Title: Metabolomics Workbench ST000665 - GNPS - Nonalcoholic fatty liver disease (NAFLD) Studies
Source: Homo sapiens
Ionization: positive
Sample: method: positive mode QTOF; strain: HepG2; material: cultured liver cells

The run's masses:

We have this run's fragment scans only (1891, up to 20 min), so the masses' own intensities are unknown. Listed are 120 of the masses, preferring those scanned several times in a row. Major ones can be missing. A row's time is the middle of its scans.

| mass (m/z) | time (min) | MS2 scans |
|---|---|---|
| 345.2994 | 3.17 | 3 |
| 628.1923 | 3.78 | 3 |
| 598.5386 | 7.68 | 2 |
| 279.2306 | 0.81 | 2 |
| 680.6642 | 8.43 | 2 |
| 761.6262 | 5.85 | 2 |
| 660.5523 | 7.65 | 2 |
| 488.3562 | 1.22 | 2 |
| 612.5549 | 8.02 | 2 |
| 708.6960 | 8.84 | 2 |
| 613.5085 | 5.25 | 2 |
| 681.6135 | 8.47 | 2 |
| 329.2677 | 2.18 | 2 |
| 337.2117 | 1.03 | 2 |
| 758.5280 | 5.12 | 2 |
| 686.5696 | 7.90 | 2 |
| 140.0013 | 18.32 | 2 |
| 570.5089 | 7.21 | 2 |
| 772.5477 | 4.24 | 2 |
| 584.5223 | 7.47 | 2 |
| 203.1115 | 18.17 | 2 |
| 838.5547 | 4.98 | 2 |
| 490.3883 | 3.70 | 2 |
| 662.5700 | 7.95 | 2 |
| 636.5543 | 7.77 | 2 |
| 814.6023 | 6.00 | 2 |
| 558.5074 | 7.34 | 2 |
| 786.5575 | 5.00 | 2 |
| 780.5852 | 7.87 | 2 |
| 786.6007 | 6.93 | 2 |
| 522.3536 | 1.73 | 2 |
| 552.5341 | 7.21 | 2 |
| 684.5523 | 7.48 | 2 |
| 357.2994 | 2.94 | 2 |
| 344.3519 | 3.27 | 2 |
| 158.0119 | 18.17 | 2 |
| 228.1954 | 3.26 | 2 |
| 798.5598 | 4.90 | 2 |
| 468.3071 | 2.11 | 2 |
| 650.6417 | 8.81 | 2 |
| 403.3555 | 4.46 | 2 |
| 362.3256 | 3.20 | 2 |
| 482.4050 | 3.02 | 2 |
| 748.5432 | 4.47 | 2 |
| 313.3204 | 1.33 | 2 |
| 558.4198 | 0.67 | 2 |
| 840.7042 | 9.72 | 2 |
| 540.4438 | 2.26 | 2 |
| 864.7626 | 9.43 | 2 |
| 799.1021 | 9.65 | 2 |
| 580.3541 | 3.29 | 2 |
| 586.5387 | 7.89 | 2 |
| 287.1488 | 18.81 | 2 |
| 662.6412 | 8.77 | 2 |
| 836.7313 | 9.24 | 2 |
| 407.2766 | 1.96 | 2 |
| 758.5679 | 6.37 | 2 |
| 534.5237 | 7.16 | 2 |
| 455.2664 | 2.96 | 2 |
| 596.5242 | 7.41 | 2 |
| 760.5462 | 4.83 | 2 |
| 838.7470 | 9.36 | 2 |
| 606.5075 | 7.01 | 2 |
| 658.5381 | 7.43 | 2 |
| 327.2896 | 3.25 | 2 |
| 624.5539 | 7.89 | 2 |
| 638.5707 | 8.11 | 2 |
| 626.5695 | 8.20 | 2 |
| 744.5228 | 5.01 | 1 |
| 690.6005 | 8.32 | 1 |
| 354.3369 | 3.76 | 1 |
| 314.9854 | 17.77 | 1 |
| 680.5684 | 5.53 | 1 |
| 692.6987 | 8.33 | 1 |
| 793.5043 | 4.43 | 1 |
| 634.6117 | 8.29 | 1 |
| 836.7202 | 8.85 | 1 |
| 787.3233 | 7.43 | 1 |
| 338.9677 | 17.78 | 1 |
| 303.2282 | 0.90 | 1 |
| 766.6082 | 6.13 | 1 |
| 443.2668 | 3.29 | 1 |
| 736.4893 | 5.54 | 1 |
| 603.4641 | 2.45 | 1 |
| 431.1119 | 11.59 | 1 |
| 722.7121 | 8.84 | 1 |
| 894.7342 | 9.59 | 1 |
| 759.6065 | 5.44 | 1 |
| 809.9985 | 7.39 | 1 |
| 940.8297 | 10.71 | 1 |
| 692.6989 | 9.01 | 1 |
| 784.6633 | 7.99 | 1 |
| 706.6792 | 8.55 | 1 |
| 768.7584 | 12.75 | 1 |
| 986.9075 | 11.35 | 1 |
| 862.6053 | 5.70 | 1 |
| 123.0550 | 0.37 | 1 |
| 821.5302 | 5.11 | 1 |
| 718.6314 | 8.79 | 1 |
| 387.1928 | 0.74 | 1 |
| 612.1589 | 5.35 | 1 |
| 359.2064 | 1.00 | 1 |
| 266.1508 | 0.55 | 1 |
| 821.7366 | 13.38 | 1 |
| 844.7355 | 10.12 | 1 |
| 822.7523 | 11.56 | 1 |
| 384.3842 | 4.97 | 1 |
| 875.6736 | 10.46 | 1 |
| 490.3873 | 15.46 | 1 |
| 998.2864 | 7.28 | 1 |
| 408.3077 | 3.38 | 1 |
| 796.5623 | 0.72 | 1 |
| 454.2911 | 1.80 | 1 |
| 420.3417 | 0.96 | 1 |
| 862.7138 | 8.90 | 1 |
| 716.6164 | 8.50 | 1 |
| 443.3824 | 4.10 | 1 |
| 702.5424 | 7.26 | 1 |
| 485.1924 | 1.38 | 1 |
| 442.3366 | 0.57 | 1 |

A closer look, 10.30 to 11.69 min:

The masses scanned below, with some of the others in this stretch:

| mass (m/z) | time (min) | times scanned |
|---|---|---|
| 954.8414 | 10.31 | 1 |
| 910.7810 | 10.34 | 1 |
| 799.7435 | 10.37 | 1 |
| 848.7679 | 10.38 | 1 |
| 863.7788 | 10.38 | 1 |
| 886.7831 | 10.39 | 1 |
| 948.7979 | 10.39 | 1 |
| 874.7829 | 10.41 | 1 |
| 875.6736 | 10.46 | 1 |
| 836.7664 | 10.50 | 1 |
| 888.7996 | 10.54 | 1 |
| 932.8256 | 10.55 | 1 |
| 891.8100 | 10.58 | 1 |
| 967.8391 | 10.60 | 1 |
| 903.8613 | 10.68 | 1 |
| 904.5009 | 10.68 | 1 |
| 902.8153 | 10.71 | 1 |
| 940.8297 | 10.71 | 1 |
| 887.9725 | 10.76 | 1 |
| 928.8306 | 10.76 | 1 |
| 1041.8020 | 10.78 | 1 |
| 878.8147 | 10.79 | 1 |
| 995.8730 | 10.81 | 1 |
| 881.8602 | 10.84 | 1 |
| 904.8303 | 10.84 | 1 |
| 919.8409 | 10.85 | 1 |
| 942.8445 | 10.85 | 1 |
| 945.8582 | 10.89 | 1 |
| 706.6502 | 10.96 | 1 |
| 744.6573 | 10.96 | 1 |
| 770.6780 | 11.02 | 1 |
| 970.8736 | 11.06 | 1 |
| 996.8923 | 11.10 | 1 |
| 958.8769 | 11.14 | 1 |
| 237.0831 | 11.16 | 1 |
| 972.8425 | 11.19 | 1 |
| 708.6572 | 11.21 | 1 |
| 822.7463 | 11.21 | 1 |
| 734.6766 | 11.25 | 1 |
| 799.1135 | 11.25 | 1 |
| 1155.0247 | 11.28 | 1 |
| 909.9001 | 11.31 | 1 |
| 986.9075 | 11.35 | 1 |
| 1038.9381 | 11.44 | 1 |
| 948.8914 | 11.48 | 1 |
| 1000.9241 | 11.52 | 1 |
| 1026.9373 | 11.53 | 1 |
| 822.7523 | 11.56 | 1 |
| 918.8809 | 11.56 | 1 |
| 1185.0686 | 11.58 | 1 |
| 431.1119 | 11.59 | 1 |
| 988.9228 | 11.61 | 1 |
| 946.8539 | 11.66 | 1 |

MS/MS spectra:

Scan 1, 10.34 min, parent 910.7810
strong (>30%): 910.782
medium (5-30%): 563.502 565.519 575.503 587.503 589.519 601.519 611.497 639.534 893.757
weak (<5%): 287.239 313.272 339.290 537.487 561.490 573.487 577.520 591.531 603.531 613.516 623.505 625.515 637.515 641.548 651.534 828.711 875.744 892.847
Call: The ion is C58H104NO6+. Estimated probability 0.99. Class: Glycerolipids.
Peak assignments: 910.782 = C58H104NO6+ precursor | 893.757 = C58H101O6+ | 875.744 = C58H99O5+ | 828.711 = C52H94NO6+ | 651.534 = C43H71O4+ | 641.548 = C42H73O4+ | 639.534 = C42H71O4+ | 623.505 = C41H67O4+ | 613.516 = C40H69O4+ | 601.519 = C39H69O4+ | 589.519 = C38H69O4+ | 587.503 = C38H67O4+ | 577.520 = C37H69O4+ | 575.503 = C37H67O4+ | 573.487 = C37H65O4+ | 565.519 = C36H69O4+ | 563.502 = C36H67O4+ | 561.490 = C36H65O4+ | 537.487 = C34H65O4+ | 339.290 = C21H39O3+ | 313.272 = C19H37O3+ | 287.239 = C20H31O+

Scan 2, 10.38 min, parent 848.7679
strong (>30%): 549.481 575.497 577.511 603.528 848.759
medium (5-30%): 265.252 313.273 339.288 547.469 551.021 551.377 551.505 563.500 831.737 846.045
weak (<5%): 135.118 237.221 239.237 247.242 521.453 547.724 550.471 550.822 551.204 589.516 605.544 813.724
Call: Best ion formula, uncertain: C53H102NO6+. The call may need more than this one scan.

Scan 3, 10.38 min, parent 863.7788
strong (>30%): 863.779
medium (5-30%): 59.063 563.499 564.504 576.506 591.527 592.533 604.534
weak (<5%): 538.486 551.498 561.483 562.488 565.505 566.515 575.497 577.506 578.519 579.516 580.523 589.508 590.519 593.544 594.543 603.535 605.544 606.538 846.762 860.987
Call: Best ion formula, uncertain: C53H103N2O6+. Another ion of the same compound would help confirm this.

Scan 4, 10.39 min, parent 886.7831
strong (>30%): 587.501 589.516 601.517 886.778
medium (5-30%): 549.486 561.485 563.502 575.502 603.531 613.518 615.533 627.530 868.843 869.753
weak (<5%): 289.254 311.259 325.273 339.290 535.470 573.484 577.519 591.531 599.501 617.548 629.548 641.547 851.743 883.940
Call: triacylglycerol; TG 53:4; C56H100O6; [M+NH4]+.
Peak assignments: 886.778 = C56H104NO6+ precursor | 617.548 = C40H73O4+ | 615.533 = C40H71O4+ | 613.518 = C40H69O4+ | 601.517 = C39H69O4+ | 599.501 = C39H67O4+ | 589.516 = C38H69O4+ | 587.501 = C38H67O4+ | 577.519 = C37H69O4+ | 575.502 = C37H67O4+ | 563.502 = C36H67O4+ | 561.485 = C36H65O4+ | 549.486 = C35H65O4+ | 339.290 = C21H39O3+

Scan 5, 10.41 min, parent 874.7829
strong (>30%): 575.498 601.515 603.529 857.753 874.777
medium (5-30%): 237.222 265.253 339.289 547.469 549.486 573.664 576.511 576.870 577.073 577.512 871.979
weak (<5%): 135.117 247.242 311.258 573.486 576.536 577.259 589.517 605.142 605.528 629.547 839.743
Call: Best ion formula, uncertain: C55H104NO6+. Another ion of the same compound would help confirm this.

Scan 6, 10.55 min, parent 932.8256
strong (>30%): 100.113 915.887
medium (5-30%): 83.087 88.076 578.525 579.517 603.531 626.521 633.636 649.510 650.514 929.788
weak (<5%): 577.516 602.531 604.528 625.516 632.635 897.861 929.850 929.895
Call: Best ion formula, uncertain: C58H110NO7+. Another ion of the same compound would help confirm this.

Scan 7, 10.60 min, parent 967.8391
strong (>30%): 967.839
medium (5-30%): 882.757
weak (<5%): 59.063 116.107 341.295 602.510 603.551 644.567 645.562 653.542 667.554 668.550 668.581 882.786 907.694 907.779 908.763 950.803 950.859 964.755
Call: Best ion formula, uncertain: C61H111N2O6+. Another ion of the same compound would help confirm this. Estimated probability 0.85.
Peak assignments: 967.839 = C61H111N2O6+ precursor | 907.779 = C59H103O6+ | 882.786 = C57H104NO5+ | 882.757 = C56H100NO6+ | 668.581 = C40H78NO6+ | 667.554 = C43H73NO4+• | 603.551 = C43H71O+ | 116.107 = C6H14NO+

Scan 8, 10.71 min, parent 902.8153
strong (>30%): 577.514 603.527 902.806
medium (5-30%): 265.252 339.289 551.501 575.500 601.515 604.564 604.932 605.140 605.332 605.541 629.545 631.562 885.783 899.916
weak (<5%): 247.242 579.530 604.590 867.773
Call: The ion is C57H108NO6+. This scan alone may not settle the call.

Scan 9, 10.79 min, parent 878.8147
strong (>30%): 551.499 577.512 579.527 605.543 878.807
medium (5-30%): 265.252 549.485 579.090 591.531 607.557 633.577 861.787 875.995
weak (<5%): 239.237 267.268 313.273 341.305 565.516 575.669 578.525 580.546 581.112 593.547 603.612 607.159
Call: The ion is C55H108NO6+. This scan alone may not settle the call.

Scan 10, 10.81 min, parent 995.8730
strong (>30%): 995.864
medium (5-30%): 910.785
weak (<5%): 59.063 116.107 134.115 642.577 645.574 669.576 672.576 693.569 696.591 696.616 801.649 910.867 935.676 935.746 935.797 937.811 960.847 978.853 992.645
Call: Neutral losses: NH3 to 978.853. Fragments with one fitting formula: 116.107 C6H14NO+.

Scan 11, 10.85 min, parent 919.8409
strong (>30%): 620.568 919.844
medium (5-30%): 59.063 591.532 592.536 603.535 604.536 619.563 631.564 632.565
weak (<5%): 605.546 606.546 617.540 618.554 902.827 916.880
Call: Best ion formula, uncertain: C57H111N2O6+. Another ion of the same compound would help confirm this. Estimated probability 0.77.
Peak assignments: 919.844 = C57H111N2O6+ precursor | 632.565 = C40H74NO4+ | 603.535 = C39H71O4+

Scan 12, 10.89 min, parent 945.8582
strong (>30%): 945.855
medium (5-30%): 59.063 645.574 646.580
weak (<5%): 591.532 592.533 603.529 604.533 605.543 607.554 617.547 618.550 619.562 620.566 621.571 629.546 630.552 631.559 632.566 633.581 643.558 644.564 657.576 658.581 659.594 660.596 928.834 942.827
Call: The ion is C60H114NO6+. What was isolated is the M+1 isotope of that ion.

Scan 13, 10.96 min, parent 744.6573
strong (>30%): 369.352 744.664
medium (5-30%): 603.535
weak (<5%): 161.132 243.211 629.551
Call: Probably CE 24:5, C51H82O2, as [M+NH4]+. Estimated probability 0.81.
Peak assignments: 744.664 = C51H86NO2+ precursor | 603.535 = C42H69NO+• | 369.352 = C27H45+

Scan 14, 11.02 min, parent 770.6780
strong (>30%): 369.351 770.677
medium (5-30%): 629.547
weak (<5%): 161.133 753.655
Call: A weak lead: CE 26:6, C53H84O2, [M+NH4]+. Estimated probability 0.63.
Peak assignments: 770.677 = C53H88NO2+ precursor | 369.351 = C27H45+

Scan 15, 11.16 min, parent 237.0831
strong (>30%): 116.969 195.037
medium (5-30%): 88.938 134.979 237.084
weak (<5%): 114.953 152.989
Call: Likely inorganic or metal-containing ion. Estimated probability 0.93.

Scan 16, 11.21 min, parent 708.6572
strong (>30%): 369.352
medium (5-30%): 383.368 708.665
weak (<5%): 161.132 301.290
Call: [M+NH4]+ of C48H82O2; probably SE 28:1/20:2, CCCCCC=CCC=CCCCCCCCCCC(=O)OC1CCC2(C)C(=CCC3C2CCC2(C)C(C(C)CCC(C)C(C)C)CCC32)C1 or a near isomer. Estimated probability 0.74.
Peak assignments: 708.665 = C48H86NO2+ precursor | 383.368 = C28H47+ | 369.352 = C27H45+

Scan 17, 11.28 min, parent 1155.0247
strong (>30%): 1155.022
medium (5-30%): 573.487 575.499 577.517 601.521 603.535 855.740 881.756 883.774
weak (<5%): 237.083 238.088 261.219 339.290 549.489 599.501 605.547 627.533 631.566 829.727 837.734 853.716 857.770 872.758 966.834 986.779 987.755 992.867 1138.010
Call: The ion is C73H136NO8+.

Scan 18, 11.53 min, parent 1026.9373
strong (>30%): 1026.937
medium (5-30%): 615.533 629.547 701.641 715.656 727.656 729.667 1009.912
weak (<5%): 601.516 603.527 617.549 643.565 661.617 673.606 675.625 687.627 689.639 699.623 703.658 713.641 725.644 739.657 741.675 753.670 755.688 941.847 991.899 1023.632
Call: The ion is C66H124NO6+. Estimated probability 0.96. Class: Glycerolipids.
Peak assignments: 1026.937 = C66H124NO6+ precursor | 1009.912 = C66H121O6+ | 755.688 = C50H91O4+ | 741.675 = C49H89O4+ | 739.657 = C49H87O4+ | 729.667 = C47H87NO4+• | 725.644 = C48H85O4+ | 715.656 = C47H87O4+ | 713.641 = C47H85O4+ | 703.658 = C46H87O4+ | 701.641 = C46H85O4+ | 687.627 = C45H83O4+ | 661.617 = C43H81O4+ | 643.565 = C42H75O4+ | 629.547 = C41H73O4+ | 617.549 = C40H73O4+ | 615.533 = C40H71O4+

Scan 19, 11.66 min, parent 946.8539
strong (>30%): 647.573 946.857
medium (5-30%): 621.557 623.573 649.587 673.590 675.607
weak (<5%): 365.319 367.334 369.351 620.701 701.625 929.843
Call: Best ion formula, uncertain: C63H112NO4+. Estimated probability 0.53.
Structure candidates for C63H108O4 [M+NH4]+, most likely first: CCCCCC=CCC=CCCCCCCCC(=O)OC(CC=CCCCCCCCC(=O)OC1CCC2(C)C(=CCC3C2CCC2(C)C(C(C)CCCC(C)C)CCC32)C1)CCCCCC (in silico), p=0.15 | none of these, p=0.85
Peak assignments: 946.857 = C63H112NO4+ precursor | 675.607 = C47H79O2+ | 673.590 = C47H77O2+ | 647.573 = C45H75O2+ | 369.351 = C27H45+

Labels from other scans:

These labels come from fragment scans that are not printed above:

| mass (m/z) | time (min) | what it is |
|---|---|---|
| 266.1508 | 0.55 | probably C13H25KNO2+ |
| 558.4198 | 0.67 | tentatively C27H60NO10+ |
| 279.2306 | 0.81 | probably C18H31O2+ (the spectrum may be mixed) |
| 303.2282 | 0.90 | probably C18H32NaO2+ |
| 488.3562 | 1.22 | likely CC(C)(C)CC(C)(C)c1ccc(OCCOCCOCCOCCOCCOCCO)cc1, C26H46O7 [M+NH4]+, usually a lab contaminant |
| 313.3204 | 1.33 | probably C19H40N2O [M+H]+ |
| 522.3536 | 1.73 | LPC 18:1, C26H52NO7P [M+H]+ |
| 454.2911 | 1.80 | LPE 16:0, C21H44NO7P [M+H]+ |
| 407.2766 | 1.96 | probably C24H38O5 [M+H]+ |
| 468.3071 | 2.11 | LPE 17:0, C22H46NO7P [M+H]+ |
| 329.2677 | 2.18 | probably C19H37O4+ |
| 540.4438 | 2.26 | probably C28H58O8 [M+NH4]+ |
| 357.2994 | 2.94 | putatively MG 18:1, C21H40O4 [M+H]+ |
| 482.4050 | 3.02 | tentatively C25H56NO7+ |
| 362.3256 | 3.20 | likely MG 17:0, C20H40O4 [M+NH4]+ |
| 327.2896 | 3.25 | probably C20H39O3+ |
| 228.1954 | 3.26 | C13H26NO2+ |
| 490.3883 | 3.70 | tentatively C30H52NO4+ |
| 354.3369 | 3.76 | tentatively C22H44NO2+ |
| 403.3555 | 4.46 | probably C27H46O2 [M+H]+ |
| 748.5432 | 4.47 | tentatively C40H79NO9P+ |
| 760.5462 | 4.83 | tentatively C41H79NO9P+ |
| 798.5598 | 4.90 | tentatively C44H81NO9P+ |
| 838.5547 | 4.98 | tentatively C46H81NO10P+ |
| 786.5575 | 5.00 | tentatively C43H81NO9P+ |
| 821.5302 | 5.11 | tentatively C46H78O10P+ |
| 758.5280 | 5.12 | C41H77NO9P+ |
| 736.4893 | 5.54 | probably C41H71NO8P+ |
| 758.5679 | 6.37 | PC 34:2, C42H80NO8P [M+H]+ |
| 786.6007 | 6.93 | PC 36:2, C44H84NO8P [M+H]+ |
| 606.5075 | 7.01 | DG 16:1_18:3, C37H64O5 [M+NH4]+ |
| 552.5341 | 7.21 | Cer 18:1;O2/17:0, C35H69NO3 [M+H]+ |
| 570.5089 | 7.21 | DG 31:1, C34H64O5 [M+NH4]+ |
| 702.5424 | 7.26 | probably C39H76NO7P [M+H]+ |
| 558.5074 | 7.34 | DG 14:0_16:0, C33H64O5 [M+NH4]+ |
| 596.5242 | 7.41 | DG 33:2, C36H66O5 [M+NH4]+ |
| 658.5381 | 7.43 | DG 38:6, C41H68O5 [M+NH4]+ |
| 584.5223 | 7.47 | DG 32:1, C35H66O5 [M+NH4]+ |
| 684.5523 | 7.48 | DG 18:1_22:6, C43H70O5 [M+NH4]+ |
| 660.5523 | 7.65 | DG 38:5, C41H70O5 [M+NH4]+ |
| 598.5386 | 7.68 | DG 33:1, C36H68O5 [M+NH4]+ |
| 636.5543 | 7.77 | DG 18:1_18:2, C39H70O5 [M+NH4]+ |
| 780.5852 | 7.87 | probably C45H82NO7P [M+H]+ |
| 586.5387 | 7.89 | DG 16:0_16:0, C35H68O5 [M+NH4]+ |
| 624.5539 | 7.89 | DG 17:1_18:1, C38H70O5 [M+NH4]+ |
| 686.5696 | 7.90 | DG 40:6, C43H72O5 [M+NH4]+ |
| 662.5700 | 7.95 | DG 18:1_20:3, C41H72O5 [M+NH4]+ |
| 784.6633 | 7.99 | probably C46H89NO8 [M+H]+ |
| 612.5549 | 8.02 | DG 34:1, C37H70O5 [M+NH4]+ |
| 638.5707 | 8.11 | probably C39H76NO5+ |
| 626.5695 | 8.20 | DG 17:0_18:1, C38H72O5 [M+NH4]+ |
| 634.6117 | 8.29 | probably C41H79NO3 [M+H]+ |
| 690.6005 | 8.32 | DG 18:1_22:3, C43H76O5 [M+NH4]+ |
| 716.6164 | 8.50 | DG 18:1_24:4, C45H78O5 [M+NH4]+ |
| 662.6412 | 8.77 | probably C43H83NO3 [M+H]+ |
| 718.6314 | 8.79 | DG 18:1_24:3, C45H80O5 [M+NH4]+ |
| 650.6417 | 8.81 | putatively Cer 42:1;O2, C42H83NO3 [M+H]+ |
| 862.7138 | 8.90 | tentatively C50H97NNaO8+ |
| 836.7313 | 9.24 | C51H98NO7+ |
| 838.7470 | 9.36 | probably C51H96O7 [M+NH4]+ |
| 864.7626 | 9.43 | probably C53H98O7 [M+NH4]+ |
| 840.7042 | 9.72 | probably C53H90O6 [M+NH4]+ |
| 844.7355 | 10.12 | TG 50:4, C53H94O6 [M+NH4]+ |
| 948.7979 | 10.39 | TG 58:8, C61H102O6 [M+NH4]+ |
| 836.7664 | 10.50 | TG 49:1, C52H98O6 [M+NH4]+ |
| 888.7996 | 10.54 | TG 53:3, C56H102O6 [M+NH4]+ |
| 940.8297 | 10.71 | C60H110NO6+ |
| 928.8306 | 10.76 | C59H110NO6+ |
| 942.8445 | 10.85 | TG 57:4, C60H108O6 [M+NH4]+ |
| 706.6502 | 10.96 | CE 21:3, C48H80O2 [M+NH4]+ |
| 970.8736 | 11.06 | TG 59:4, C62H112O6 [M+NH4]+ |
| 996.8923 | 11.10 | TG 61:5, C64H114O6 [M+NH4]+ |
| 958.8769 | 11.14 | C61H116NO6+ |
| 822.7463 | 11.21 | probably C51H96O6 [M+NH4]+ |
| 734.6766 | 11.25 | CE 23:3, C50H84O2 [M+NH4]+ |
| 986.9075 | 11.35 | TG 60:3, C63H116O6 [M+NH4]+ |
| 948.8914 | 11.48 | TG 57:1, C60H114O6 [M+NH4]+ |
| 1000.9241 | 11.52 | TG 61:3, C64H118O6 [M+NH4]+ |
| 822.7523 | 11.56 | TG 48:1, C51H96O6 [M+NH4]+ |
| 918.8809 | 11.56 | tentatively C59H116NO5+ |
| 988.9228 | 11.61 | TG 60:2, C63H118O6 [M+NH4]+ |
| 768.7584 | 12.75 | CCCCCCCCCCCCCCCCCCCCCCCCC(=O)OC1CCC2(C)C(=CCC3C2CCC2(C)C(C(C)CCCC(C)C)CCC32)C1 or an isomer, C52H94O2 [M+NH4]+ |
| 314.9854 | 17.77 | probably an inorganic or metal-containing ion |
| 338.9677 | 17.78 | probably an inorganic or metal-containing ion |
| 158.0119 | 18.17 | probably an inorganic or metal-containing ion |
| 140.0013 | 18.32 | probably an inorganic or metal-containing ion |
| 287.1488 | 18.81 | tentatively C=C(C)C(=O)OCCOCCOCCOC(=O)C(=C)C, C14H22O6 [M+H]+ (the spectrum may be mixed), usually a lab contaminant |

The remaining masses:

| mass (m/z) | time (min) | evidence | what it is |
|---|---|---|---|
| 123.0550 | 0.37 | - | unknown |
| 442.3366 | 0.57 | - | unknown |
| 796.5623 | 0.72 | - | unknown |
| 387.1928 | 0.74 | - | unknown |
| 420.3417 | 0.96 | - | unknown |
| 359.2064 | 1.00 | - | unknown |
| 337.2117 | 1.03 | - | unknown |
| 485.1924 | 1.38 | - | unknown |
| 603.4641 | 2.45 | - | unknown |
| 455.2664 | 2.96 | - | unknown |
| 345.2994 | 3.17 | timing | probably [M+H]+ of the molecule that gives 362.3256 (likely MG 17:0) |
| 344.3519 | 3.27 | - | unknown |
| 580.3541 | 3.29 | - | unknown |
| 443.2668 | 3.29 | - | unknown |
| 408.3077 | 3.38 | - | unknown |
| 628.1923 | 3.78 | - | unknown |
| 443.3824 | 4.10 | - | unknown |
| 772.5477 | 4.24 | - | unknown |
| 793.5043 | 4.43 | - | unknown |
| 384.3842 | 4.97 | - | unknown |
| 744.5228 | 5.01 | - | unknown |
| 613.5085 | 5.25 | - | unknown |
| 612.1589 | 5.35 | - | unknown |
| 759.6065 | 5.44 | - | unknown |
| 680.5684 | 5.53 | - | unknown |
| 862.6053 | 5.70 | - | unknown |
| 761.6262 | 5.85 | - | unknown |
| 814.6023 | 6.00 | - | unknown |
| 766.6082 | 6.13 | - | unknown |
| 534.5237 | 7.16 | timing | probably [M+H-H2O]+ of the molecule that gives 552.5341 (Cer 18:1;O2/17:0) |
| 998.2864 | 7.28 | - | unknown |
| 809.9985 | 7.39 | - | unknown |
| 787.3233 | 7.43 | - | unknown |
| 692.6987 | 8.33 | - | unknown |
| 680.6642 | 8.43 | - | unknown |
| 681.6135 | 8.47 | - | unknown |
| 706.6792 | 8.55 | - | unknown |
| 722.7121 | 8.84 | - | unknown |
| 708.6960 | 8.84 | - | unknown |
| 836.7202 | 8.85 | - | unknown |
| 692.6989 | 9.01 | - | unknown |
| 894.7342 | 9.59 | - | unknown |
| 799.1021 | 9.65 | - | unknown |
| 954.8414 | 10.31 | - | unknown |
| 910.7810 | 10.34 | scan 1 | C58H104NO6+ |
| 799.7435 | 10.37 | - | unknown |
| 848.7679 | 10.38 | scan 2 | tentatively C53H102NO6+ |
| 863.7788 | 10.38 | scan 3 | tentatively C53H103N2O6+ |
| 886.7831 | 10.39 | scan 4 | TG 53:4, C56H100O6 [M+NH4]+ |
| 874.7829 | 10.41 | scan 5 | tentatively C55H104NO6+ |
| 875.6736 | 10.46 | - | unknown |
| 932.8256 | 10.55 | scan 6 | tentatively C58H110NO7+ |
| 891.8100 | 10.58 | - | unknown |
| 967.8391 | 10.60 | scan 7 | tentatively C61H111N2O6+ |
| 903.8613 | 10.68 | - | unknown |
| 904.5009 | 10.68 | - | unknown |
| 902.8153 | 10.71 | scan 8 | probably C57H108NO6+ |
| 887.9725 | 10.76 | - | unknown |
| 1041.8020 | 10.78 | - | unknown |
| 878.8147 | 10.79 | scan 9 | probably C55H108NO6+ |
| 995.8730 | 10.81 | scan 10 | unknown |
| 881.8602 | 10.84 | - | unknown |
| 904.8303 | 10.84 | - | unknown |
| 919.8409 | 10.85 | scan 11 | tentatively C57H111N2O6+ |
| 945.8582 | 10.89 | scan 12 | perhaps an isotope peak of C60H114NO6+ |
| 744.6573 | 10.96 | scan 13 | likely CE 24:5, C51H82O2 [M+NH4]+ |
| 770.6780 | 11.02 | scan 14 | tentatively CE 26:6, C53H84O2 [M+NH4]+ |
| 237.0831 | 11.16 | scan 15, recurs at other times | probably an inorganic or metal-containing ion (perhaps background, or a peak's tail) |
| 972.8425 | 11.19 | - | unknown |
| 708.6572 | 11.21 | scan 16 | likely SE 28:1/20:2 or an isomer, C48H82O2 [M+NH4]+ |
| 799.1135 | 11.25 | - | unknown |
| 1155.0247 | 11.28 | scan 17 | probably C73H136NO8+ |
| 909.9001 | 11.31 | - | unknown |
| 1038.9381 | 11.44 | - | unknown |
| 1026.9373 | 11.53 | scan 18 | C66H124NO6+ |
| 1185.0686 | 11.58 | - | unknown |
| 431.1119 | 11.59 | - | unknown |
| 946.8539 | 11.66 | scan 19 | tentatively C63H112NO4+ |
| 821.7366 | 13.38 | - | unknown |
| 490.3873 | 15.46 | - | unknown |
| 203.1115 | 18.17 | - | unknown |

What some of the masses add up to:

- At 3.20 min, 2 masses probably come from one molecule, likely MG 17:0 (C20H40O4): 362.3256 [M+NH4]+ and 345.2994 [M+H]+.
- At 7.21 min, 2 masses probably come from one molecule, Cer 18:1;O2/17:0 (C35H69NO3): 552.5341 [M+H]+ and 534.5237 [M+H-H2O]+.